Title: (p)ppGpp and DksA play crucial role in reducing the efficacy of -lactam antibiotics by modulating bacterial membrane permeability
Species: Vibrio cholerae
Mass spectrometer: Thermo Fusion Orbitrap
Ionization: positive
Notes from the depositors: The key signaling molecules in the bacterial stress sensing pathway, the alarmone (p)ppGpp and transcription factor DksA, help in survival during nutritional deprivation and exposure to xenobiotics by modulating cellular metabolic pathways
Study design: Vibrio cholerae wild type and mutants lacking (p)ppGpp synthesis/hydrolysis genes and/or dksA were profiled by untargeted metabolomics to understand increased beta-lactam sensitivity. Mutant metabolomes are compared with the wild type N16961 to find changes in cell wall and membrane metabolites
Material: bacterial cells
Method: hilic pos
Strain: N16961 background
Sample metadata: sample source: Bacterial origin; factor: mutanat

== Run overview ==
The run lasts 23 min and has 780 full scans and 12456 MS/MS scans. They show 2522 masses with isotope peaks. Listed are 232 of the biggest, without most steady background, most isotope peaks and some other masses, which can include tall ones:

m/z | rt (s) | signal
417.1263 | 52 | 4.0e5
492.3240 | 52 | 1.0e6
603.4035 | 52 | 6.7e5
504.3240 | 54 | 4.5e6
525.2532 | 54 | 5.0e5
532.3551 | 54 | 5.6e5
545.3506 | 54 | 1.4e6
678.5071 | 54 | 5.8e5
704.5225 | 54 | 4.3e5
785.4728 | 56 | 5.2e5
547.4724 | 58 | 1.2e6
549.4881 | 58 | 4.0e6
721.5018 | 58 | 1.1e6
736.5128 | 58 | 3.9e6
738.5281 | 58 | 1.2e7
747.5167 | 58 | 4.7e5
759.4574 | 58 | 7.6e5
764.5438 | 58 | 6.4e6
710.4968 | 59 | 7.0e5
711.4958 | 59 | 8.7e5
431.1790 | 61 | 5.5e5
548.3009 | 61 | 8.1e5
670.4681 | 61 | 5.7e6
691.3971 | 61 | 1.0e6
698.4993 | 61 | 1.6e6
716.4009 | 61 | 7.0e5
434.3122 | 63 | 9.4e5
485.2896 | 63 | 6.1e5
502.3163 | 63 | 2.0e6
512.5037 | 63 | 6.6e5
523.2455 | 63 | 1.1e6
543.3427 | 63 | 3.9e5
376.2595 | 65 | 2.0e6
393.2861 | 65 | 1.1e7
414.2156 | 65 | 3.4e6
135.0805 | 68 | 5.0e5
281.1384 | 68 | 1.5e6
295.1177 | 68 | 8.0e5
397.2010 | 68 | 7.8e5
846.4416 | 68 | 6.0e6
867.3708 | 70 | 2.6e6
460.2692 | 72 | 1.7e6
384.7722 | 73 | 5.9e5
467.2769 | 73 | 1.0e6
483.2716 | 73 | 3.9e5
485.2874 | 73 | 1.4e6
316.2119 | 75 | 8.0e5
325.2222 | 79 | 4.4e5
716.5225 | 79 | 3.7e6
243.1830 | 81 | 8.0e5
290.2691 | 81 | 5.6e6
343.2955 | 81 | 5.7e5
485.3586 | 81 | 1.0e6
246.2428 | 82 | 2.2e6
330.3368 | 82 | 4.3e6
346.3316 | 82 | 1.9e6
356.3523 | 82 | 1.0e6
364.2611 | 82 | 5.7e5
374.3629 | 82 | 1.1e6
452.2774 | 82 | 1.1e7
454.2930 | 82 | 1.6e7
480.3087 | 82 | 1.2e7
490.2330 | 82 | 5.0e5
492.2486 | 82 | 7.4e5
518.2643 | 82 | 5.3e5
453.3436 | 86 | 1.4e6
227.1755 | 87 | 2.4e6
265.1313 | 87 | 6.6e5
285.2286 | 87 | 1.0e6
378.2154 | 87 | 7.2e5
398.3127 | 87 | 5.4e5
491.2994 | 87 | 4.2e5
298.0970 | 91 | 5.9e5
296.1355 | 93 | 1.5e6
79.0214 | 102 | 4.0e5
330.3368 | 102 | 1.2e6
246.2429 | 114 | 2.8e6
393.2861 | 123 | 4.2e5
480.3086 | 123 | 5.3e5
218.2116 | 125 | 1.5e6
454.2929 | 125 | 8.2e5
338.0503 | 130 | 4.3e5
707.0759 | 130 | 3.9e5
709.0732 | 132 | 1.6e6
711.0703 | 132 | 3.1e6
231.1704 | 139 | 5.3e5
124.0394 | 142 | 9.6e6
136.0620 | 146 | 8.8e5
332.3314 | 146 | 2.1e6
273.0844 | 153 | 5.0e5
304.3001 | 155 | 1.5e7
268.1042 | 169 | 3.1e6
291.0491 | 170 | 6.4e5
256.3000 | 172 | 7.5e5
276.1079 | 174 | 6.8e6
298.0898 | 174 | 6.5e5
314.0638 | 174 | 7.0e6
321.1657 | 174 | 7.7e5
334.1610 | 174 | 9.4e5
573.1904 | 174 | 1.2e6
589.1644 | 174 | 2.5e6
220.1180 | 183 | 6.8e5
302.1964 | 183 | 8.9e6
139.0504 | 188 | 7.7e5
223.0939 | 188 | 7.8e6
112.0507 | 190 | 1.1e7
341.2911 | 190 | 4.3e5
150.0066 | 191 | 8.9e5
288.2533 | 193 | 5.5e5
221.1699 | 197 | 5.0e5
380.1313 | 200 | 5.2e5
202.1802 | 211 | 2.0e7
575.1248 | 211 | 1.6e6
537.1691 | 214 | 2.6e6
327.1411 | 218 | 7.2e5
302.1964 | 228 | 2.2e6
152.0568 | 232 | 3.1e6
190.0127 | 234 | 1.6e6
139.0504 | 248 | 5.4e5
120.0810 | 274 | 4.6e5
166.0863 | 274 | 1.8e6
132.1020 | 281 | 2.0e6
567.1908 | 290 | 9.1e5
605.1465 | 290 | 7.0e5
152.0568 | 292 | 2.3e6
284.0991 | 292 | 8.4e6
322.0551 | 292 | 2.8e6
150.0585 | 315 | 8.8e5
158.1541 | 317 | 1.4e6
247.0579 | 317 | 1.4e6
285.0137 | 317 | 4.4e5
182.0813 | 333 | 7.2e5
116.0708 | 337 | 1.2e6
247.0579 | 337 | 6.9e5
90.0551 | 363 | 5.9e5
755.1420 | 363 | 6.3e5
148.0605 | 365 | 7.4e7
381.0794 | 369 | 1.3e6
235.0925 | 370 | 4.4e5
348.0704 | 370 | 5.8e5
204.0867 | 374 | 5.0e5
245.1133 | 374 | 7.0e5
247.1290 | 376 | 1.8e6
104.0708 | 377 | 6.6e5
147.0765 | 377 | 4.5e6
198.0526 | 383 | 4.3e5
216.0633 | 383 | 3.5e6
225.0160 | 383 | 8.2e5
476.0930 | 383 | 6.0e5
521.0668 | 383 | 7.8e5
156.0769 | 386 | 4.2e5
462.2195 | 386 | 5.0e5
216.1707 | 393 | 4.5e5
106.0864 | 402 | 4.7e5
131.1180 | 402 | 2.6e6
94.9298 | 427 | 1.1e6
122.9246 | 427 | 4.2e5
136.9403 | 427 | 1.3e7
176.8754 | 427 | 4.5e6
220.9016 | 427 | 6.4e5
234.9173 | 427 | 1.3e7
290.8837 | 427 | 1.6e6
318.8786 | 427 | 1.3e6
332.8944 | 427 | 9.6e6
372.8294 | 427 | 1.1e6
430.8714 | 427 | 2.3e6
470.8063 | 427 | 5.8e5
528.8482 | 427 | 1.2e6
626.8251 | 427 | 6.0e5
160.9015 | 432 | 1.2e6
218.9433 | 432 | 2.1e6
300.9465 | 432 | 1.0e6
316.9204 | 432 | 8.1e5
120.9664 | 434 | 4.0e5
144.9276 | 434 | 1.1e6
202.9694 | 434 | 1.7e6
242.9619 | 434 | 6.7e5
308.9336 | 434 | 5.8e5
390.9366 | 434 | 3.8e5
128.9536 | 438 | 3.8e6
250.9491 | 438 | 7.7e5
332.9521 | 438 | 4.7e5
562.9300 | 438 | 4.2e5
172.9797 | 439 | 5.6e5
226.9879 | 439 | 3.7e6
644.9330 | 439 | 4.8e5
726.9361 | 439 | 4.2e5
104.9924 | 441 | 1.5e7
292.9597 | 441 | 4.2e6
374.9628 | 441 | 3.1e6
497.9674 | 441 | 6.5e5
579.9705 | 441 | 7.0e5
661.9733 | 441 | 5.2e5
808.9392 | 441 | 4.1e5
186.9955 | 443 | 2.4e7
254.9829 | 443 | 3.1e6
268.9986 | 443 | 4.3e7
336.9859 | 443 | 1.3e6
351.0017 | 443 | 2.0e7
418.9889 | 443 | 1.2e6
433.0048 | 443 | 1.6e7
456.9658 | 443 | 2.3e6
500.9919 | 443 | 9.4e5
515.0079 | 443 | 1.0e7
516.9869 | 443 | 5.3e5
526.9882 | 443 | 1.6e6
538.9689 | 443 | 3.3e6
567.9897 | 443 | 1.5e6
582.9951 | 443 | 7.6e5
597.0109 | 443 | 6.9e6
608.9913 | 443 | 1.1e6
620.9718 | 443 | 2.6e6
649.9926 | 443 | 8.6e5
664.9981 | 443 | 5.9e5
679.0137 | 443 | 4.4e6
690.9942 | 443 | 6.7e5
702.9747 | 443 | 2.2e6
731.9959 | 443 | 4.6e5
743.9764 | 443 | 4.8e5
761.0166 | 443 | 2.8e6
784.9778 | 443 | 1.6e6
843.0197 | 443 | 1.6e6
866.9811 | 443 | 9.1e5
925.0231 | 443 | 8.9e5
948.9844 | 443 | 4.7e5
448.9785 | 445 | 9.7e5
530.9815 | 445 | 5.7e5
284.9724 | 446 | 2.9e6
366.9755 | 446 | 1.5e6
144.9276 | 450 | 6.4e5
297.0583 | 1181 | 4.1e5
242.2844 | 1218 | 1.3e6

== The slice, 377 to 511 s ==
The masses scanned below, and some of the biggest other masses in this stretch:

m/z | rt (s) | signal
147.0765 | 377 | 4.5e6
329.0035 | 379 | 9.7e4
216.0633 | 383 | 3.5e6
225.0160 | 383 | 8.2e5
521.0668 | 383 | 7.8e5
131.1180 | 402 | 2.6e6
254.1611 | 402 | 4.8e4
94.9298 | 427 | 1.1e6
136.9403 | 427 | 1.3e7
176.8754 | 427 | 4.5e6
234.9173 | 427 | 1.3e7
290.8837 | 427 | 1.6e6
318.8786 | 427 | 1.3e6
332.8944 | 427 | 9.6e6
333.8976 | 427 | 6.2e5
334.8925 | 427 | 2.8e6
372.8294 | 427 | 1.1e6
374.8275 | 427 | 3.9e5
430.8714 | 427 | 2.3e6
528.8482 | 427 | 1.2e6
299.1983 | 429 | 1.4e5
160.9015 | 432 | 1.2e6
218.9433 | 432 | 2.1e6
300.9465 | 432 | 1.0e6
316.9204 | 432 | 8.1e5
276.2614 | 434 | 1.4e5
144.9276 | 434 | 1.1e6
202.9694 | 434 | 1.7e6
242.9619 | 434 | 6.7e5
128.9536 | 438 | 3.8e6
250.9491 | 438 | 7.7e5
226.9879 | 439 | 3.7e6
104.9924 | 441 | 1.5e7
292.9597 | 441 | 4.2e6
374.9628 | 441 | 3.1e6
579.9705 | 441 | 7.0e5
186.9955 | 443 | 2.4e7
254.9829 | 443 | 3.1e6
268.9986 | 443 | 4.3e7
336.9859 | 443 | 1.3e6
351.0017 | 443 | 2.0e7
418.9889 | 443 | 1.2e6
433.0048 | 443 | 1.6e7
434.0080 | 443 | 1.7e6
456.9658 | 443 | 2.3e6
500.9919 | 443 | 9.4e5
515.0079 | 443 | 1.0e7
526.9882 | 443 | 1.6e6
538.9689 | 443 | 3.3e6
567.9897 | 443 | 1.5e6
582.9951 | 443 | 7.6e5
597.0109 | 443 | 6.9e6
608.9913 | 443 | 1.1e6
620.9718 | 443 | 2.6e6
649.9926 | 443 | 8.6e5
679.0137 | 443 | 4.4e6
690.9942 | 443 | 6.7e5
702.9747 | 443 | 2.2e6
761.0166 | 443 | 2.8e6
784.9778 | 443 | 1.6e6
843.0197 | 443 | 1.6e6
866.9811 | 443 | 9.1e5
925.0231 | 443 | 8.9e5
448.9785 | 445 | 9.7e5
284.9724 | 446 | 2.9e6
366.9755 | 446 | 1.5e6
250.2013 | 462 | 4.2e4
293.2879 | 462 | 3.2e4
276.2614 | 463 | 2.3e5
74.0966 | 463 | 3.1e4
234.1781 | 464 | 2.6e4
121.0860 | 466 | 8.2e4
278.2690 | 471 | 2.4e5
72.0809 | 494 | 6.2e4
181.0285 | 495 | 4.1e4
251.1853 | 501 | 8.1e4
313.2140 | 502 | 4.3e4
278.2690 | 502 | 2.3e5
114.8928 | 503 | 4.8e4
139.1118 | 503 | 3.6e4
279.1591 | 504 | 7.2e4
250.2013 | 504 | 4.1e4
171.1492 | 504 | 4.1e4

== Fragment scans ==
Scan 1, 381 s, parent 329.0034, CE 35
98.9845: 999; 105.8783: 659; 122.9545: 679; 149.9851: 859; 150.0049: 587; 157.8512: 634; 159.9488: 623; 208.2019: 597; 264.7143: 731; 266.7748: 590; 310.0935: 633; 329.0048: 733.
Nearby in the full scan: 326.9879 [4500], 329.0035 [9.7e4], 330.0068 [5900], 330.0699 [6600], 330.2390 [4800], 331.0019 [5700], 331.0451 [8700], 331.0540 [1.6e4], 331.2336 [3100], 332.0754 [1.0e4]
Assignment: Reads as inorganic or metal-containing ion. Estimated probability 0.65.

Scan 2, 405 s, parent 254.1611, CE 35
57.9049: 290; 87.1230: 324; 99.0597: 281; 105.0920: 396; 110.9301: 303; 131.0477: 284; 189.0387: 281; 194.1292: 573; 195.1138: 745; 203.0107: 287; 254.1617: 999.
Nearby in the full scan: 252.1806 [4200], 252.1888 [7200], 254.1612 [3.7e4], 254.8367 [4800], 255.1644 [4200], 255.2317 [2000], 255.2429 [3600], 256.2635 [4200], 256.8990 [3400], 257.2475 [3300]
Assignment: Tentatively Verpacamide A, NC(N)=NCCCC1NC(=O)C2CCCN2C1=O or a related isomer (C11H19N5O2, [M+H]+). Estimated probability 0.62. Class: Carboxylic acids and derivatives. This scan alone may not settle the call.
Peaks: 254.1617 = precursor | 195.1138 = C10H15N2O2+ (CH5N3 lost) | 194.1292 = C10H16N3O+ (CH4N2O lost) | 131.0477 = C7H5N3+• | 105.0920 = C5H13O2+

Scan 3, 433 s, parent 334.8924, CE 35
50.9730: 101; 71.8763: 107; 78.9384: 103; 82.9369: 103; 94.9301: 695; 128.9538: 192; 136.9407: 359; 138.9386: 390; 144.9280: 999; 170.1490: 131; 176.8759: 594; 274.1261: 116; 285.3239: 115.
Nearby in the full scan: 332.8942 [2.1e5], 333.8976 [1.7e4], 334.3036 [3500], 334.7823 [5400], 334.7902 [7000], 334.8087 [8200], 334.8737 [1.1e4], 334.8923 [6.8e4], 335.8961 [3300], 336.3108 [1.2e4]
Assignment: Reads as inorganic or metal-containing ion. This scan alone may not settle the call. Estimated probability 0.78.

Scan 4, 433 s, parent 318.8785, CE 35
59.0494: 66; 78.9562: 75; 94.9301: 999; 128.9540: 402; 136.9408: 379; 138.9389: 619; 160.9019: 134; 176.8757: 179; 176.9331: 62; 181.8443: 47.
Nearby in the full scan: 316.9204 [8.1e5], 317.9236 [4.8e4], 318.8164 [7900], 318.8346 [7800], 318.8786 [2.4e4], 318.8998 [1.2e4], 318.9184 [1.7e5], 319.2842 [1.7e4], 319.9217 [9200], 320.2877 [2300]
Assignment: Reads as inorganic or metal-containing ion. Estimated probability 0.80. The spectrum may be mixed.

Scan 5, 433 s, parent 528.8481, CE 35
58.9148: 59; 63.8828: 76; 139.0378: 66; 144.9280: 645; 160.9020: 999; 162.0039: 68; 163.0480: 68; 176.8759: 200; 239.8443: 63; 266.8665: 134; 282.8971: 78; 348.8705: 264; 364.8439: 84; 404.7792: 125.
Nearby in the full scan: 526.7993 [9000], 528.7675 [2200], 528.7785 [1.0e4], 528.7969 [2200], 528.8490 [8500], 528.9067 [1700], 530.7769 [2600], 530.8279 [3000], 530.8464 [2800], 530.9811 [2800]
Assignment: Reads as inorganic or metal-containing ion. Estimated probability 0.80. The spectrum may be mixed.

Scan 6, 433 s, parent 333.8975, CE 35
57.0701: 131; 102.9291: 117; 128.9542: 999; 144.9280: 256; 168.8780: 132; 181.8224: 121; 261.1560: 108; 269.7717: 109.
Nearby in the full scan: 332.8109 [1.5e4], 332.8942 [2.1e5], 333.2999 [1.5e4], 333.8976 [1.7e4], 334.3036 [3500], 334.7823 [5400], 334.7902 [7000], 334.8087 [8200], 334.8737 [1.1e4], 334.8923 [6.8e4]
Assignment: Reads as inorganic or metal-containing ion. Estimated probability 0.65. The spectrum may be mixed.

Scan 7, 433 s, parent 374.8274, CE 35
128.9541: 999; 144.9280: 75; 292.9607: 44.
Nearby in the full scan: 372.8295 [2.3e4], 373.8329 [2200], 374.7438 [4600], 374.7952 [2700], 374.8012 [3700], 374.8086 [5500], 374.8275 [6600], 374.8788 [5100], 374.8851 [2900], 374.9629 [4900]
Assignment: Reads as inorganic or metal-containing ion. Estimated probability 0.80. The spectrum may be mixed.

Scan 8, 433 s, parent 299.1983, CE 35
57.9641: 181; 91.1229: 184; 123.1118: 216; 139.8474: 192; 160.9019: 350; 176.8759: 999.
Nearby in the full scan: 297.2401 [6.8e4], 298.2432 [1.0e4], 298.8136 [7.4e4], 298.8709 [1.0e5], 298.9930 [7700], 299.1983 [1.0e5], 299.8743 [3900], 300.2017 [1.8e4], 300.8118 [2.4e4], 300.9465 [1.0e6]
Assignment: Best ion formula, uncertain: C15H32KO3+. Another ion of the same compound would help confirm this. Some main peaks are unassigned, so the spectrum may be mixed. The spectrum may be mixed.

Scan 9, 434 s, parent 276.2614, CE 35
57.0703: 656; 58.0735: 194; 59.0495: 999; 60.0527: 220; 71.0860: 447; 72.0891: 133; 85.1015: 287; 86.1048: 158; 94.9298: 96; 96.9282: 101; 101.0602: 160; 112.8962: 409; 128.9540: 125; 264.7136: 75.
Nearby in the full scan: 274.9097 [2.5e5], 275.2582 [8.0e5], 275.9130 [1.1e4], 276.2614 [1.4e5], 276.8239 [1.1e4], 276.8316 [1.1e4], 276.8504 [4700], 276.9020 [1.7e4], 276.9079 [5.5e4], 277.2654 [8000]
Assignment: Likely formula C16H34O3 ([M+H]+, ion C16H35O3+). What was isolated is the M+1 isotope of that ion. Estimated probability 0.92.

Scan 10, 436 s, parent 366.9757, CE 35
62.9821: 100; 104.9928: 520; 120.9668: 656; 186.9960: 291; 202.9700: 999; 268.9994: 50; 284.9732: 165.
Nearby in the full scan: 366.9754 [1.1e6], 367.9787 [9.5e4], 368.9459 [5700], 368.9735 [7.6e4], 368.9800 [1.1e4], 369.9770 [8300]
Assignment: Probably not a sample metabolite as such: salt cluster ion, C6H12O10PNa4+. Estimated probability 0.93.

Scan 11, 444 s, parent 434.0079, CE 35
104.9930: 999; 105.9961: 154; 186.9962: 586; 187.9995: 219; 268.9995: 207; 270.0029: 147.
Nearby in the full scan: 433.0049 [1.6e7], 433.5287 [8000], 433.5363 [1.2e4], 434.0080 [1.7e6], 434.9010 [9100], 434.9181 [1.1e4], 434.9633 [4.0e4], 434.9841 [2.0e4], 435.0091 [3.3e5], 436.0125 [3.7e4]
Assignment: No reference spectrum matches. No formula scored well.

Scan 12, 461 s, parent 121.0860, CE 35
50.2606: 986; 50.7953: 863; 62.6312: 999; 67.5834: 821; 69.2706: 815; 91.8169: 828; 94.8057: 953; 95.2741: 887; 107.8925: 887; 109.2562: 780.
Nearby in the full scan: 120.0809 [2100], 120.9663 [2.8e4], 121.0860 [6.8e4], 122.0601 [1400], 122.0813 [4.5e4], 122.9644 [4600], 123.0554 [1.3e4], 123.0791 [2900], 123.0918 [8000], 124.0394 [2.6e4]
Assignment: Best ion formula, uncertain: C5H13O3+. This scan alone may not settle the call. Some main peaks are unassigned, so the spectrum may be mixed.

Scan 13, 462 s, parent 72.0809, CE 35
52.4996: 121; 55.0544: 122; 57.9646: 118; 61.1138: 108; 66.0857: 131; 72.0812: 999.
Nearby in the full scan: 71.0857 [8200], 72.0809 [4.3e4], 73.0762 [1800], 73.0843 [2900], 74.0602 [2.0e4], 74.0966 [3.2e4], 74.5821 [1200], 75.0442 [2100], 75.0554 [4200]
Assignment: The ion is C4H10N+.

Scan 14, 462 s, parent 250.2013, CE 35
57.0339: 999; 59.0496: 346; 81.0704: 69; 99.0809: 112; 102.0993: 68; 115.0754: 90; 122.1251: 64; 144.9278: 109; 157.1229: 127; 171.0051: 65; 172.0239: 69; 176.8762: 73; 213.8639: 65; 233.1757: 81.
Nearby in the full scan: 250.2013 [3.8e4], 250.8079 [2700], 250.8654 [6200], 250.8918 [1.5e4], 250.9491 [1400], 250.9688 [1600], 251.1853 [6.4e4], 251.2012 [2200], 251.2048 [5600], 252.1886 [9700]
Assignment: Likely formula C12H24O4 ([M+NH4]+, ion C12H28NO4+). Estimated probability 0.77.
Peaks: 233.1757 = C12H25O4+ (NH3 lost) | 157.1229 = C9H17O2+ | 115.0754 = C6H11O2+ | 99.0809 = C6H11O+ | 81.0704 = C6H9+ | 59.0496 = C3H7O+ | 57.0339 = C3H5O+
Ranked candidates for C12H24O4 [M+NH4]+: C=CCOCC(C)OCC(C)OCC(C)O, p=0.24 | 2-[2-(2-prop-2-enoxypropoxy)propoxy]propan-1-ol, C=CCOC(C)COC(C)COC(C)CO, p=0.10 | not listed, p=0.66

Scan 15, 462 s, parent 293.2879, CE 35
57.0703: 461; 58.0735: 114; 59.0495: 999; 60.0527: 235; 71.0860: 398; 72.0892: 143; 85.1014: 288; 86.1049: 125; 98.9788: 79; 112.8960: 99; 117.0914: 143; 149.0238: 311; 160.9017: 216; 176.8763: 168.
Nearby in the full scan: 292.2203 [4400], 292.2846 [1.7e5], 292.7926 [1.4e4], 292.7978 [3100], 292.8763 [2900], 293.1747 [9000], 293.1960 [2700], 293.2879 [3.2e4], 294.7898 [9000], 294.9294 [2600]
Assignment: Likely formula C16H34O3 ([M+NH4]+, ion C16H38NO3+). What was isolated is the M+1 isotope of that ion. Estimated probability 0.89. The spectrum may be mixed.

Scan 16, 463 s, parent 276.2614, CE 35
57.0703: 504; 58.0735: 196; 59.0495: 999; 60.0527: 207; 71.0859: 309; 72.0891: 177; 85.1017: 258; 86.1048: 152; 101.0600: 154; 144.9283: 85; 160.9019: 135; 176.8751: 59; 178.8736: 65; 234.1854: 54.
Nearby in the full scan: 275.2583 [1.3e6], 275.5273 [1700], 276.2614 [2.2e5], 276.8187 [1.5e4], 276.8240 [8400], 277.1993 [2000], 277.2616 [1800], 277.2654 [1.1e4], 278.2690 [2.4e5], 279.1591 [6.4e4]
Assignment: Likely formula C16H34O3 ([M+H]+, ion C16H35O3+). What was isolated is the M+1 isotope of that ion. Estimated probability 0.92.

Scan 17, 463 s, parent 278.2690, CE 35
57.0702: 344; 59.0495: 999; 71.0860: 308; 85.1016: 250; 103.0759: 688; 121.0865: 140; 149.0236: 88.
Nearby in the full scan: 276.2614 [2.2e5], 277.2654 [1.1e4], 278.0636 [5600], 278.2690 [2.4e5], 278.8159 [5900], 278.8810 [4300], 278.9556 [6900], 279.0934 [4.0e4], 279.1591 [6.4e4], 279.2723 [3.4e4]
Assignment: Tentatively 1-[2-(2-methoxyethoxy)ethoxy]decane, CCCCCCCCCCOCCOCCOC or a related isomer (C15H32O3, [M+NH4]+). Estimated probability 0.52. Class: Organooxygen compounds.
Peaks: 121.0865 = C5H13O3+ | 103.0759 = C5H11O2+ | 85.1016 = C6H13+ | 71.0860 = C5H11+ | 59.0495 = C3H7O+ | 57.0702 = C4H9+

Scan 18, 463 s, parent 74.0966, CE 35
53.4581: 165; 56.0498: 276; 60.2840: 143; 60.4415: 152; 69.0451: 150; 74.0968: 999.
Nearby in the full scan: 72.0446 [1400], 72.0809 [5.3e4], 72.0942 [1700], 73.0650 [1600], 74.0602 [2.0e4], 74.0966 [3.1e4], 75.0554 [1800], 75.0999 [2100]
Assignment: The ion is C4H12N+. This scan alone may not settle the call.

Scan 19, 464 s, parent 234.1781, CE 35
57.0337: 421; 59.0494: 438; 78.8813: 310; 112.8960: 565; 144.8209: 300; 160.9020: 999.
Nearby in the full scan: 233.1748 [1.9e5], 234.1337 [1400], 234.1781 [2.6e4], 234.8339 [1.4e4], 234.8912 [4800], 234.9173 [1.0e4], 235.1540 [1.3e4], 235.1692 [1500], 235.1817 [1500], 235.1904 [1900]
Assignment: The ion is C12H25O4+. What was isolated is the M+1 isotope of that ion. The spectrum may be mixed.

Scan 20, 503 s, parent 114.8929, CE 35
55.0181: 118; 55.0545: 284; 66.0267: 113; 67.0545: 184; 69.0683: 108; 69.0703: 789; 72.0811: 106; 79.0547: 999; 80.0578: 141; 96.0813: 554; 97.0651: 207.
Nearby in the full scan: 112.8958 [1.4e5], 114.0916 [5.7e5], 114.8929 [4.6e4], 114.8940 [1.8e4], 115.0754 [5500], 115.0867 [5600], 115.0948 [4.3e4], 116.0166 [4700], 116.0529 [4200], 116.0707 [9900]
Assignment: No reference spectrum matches. No formula scored well. The spectrum may be mixed.

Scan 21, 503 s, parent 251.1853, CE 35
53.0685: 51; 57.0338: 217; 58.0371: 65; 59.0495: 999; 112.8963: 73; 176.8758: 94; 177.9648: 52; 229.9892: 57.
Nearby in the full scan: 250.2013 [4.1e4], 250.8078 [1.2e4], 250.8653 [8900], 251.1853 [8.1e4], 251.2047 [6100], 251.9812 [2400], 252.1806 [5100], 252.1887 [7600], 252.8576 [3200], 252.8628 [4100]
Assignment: Tentatively Tetrapropylene glycol, CC(O)COC(C)COC(C)COC(C)CO (C12H26O5, [M+H]+). This scan alone may not settle the call. Estimated probability 0.51.
Peaks: 59.0495 = C3H7O+ | 57.0338 = C3H5O+
Ranked candidates for C12H26O5 [M+H]+: Tetrapropylene glycol, CC(O)COC(C)COC(C)COC(C)CO, p=0.51 | CC(O)COC(C)COCC(C)OCC(C)O, p=0.09 | CCC(O)OC(C)COCC(C)OC(O)CC, p=0.04 | not listed, p=0.36

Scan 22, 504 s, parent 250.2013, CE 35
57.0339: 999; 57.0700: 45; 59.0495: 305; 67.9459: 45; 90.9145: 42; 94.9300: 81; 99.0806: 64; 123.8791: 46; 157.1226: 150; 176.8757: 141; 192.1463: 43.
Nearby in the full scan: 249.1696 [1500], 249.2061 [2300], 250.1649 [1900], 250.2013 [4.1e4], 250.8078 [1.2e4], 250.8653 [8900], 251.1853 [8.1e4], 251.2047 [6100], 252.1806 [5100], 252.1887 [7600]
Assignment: Best ion formula, uncertain: C12H28NO4+. Estimated probability 0.67.
Peaks: 157.1226 = C9H17O2+ | 99.0806 = C6H11O+ | 59.0495 = C3H7O+ | 57.0700 = C4H9+ | 57.0339 = C3H5O+
Ranked candidates for C12H24O4 [M+NH4]+: C=CCOCC(C)OCC(C)OCC(C)O, p=0.31 | 2-[2-(2-prop-2-enoxypropoxy)propoxy]propan-1-ol, C=CCOC(C)COC(C)COC(C)CO, p=0.05 | not listed, p=0.64

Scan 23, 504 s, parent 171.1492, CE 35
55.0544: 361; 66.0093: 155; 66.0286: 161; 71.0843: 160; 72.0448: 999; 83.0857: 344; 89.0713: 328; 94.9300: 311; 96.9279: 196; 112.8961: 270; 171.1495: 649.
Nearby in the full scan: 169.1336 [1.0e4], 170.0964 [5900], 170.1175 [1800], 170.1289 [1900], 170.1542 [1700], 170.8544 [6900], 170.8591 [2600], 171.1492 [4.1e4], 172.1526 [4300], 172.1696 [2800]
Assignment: Tentatively 3-Cyclohexyl-1,1-dimethylurea, CN(C)C(=O)NC1CCCCC1 (C9H18N2O, [M+H]+). Estimated probability 0.59.
Peaks: 171.1495 = precursor | 89.0713 = C3H9N2O+ (C6H10 lost) | 83.0857 = C6H11+ (C3H8N2O lost) | 72.0448 = C3H6NO+ (C6H13N lost) | 55.0544 = C4H7+
Ranked candidates for C9H18N2O [M+H]+: 3-Cyclohexyl-1,1-dimethylurea, CN(C)C(=O)NC1CCCCC1, p=0.59 | N,N,4,4,6-pentamethyl-5,6-dihydro-1,3-oxazin-2-amine, CC1CC(C)(C)N=C(N(C)C)O1, p=0.05 | not listed, p=0.36

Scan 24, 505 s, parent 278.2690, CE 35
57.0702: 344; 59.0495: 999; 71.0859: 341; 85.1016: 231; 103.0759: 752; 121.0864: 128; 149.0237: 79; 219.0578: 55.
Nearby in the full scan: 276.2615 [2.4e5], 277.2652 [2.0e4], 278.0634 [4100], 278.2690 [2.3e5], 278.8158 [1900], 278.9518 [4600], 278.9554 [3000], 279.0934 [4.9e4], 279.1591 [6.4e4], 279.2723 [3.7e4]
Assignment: Tentatively 1-[2-(2-methoxyethoxy)ethoxy]decane, CCCCCCCCCCOCCOCCOC or a related isomer (C15H32O3, [M+NH4]+). Estimated probability 0.52. Class: Organooxygen compounds.
Peaks: 121.0864 = C5H13O3+ | 103.0759 = C5H11O2+ | 85.1016 = C6H13+ | 71.0859 = C5H11+ | 59.0495 = C3H7O+ | 57.0702 = C4H9+

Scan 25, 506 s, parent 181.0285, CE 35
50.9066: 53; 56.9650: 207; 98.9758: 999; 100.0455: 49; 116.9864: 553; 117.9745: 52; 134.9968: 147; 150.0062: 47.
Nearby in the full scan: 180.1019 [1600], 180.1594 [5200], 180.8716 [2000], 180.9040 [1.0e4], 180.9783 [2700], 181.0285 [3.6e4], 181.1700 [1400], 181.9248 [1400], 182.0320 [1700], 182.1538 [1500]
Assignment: Reads as inorganic or metal-containing ion. Estimated probability 0.80.

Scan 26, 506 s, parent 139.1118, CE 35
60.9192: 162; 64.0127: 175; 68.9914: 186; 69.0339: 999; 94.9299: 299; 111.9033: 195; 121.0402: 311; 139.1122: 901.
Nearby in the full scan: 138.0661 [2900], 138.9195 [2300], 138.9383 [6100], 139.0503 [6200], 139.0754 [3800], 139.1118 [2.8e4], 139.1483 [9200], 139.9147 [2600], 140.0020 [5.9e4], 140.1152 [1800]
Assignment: The ion is C9H15O+. This scan alone may not settle the call. The spectrum may be mixed.

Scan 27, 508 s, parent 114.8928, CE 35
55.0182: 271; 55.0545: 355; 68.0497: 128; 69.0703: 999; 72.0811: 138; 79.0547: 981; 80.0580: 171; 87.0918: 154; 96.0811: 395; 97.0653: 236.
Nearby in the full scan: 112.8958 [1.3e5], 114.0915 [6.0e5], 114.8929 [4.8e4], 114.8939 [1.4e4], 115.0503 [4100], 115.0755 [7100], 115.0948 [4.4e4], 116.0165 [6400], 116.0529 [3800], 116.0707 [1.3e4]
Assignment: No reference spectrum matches. No formula scored well. The spectrum may be mixed.

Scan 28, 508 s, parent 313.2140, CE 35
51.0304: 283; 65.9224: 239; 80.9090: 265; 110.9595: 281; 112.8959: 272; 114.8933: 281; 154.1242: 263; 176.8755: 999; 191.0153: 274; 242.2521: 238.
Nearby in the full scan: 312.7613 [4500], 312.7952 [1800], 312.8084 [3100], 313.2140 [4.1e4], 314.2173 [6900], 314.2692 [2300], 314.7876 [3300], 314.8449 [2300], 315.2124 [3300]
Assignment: The ion is C16H34KO3+. Another ion of the same compound would help confirm this. Some main peaks are unassigned, so the spectrum may be mixed.

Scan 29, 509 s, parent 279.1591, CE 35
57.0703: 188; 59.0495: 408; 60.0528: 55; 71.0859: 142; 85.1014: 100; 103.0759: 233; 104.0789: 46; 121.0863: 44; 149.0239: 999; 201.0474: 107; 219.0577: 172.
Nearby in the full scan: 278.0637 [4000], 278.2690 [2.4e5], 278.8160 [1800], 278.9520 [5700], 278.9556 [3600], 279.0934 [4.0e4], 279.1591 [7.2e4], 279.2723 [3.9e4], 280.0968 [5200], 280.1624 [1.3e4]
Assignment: Likely formula C16H22O4 ([M+H]+, ion C16H23O4+). Estimated probability 0.79. Class: Benzene and substituted derivatives. The spectrum may be mixed.
Peaks: 149.0239 = C8H5O3+ | 121.0863 = C5H13O3+ | 103.0759 = C5H11O2+ | 85.1014 = C6H13+ | 71.0859 = C5H11+ | 59.0495 = C3H7O+ | 57.0703 = C4H9+
Ranked candidates for C16H22O4 [M+H]+: Diisobutyl phthalate, CC(C)COC(=O)c1ccccc1C(=O)OCC(C)C, p=0.16 | Octyl hydrogen phthalate, CCCCCCCCOC(=O)c1ccccc1C(=O)O, p=0.08 | Dibutyl phthalate, CCCCOC(=O)c1ccccc1C(=O)OCCCC, p=0.05 | not listed, p=0.71

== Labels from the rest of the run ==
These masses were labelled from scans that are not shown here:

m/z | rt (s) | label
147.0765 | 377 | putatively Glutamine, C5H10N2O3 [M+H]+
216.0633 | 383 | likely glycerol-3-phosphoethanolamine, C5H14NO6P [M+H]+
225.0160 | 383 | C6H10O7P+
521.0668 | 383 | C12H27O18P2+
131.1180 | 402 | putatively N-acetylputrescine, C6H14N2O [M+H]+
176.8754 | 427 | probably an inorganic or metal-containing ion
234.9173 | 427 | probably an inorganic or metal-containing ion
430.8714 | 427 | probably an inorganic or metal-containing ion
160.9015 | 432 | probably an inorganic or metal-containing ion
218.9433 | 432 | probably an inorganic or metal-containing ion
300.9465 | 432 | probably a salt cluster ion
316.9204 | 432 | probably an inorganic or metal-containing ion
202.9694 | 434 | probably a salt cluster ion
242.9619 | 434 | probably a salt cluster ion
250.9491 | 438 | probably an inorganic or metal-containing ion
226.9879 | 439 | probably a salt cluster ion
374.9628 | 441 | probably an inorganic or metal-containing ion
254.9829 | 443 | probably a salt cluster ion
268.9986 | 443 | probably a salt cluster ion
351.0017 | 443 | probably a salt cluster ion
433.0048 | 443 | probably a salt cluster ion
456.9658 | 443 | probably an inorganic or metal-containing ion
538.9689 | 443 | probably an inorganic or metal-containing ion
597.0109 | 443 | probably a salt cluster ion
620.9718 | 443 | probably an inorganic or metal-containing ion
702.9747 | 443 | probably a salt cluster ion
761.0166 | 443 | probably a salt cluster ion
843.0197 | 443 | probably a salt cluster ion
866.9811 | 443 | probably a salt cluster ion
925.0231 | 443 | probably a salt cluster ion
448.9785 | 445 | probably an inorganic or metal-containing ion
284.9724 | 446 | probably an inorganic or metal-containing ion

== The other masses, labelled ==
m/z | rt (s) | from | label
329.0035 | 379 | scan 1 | probably an inorganic or metal-containing ion
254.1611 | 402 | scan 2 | tentatively Verpacamide A or an isomer, C11H19N5O2 [M+H]+
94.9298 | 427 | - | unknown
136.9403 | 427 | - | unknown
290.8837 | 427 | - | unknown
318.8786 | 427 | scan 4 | probably an inorganic or metal-containing ion
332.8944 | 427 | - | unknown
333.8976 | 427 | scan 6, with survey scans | probably an isotope peak of 332.8944
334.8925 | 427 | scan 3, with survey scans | probably an isotope peak of 332.8944
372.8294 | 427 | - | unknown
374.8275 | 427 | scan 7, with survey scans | probably an isotope peak of 372.8294
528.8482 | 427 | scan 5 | probably an inorganic or metal-containing ion
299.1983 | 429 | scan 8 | tentatively C15H32KO3+ (the spectrum may be mixed)
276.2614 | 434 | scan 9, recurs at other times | perhaps an isotope peak of C16H35O3+ (perhaps background, or a peak's tail)
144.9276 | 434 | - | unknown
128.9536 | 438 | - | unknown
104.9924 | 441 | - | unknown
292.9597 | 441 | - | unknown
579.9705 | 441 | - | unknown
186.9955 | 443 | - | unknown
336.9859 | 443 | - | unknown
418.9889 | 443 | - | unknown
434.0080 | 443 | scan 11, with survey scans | probably an isotope peak of 433.0048
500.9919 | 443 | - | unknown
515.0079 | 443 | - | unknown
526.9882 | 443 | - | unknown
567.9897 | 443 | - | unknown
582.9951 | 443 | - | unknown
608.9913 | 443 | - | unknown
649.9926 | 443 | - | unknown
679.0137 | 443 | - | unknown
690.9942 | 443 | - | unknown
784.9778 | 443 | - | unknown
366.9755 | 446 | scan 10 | probably a salt cluster ion
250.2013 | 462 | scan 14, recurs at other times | probably C12H24O4 [M+NH4]+ (perhaps background, or a peak's tail)
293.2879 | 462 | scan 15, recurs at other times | perhaps an isotope peak of C16H38NO3+ (perhaps background, or a peak's tail)
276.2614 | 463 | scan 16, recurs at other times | perhaps an isotope peak of C16H35O3+ (perhaps background, or a peak's tail)
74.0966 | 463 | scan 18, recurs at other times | probably C4H12N+ (perhaps background, or a peak's tail)
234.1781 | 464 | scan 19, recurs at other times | perhaps an isotope peak of C12H25O4+ (perhaps background, or a peak's tail)
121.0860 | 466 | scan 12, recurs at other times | tentatively C5H13O3+ (the spectrum may be mixed) (perhaps background, or a peak's tail)
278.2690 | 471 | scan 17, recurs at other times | tentatively 1-[2-(2-methoxyethoxy)ethoxy]decane or an isomer, C15H32O3 [M+NH4]+, usually a lab contaminant (perhaps background, or a peak's tail)
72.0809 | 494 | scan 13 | probably C4H10N+
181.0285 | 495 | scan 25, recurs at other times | probably an inorganic or metal-containing ion (perhaps background, or a peak's tail)
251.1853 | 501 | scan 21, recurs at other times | tentatively Tetrapropylene glycol, C12H26O5 [M+H]+, usually a lab contaminant (perhaps background, or a peak's tail)
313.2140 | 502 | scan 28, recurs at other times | probably C16H34KO3+ (the spectrum may be mixed) (perhaps background, or a peak's tail)
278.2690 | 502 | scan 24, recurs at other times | tentatively 1-[2-(2-methoxyethoxy)ethoxy]decane or an isomer, C15H32O3 [M+NH4]+, usually a lab contaminant (perhaps background, or a peak's tail)
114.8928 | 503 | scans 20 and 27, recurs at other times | unknown (perhaps background, or a peak's tail)
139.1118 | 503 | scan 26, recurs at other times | probably C9H15O+ (the spectrum may be mixed) (perhaps background, or a peak's tail)
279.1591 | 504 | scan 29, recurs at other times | probably C16H22O4 [M+H]+ (the spectrum may be mixed) (perhaps background, or a peak's tail)
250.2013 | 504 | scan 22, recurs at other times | tentatively C12H28NO4+ (perhaps background, or a peak's tail)
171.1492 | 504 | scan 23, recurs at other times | tentatively 3-Cyclohexyl-1,1-dimethylurea, C9H18N2O [M+H]+ (perhaps background, or a peak's tail)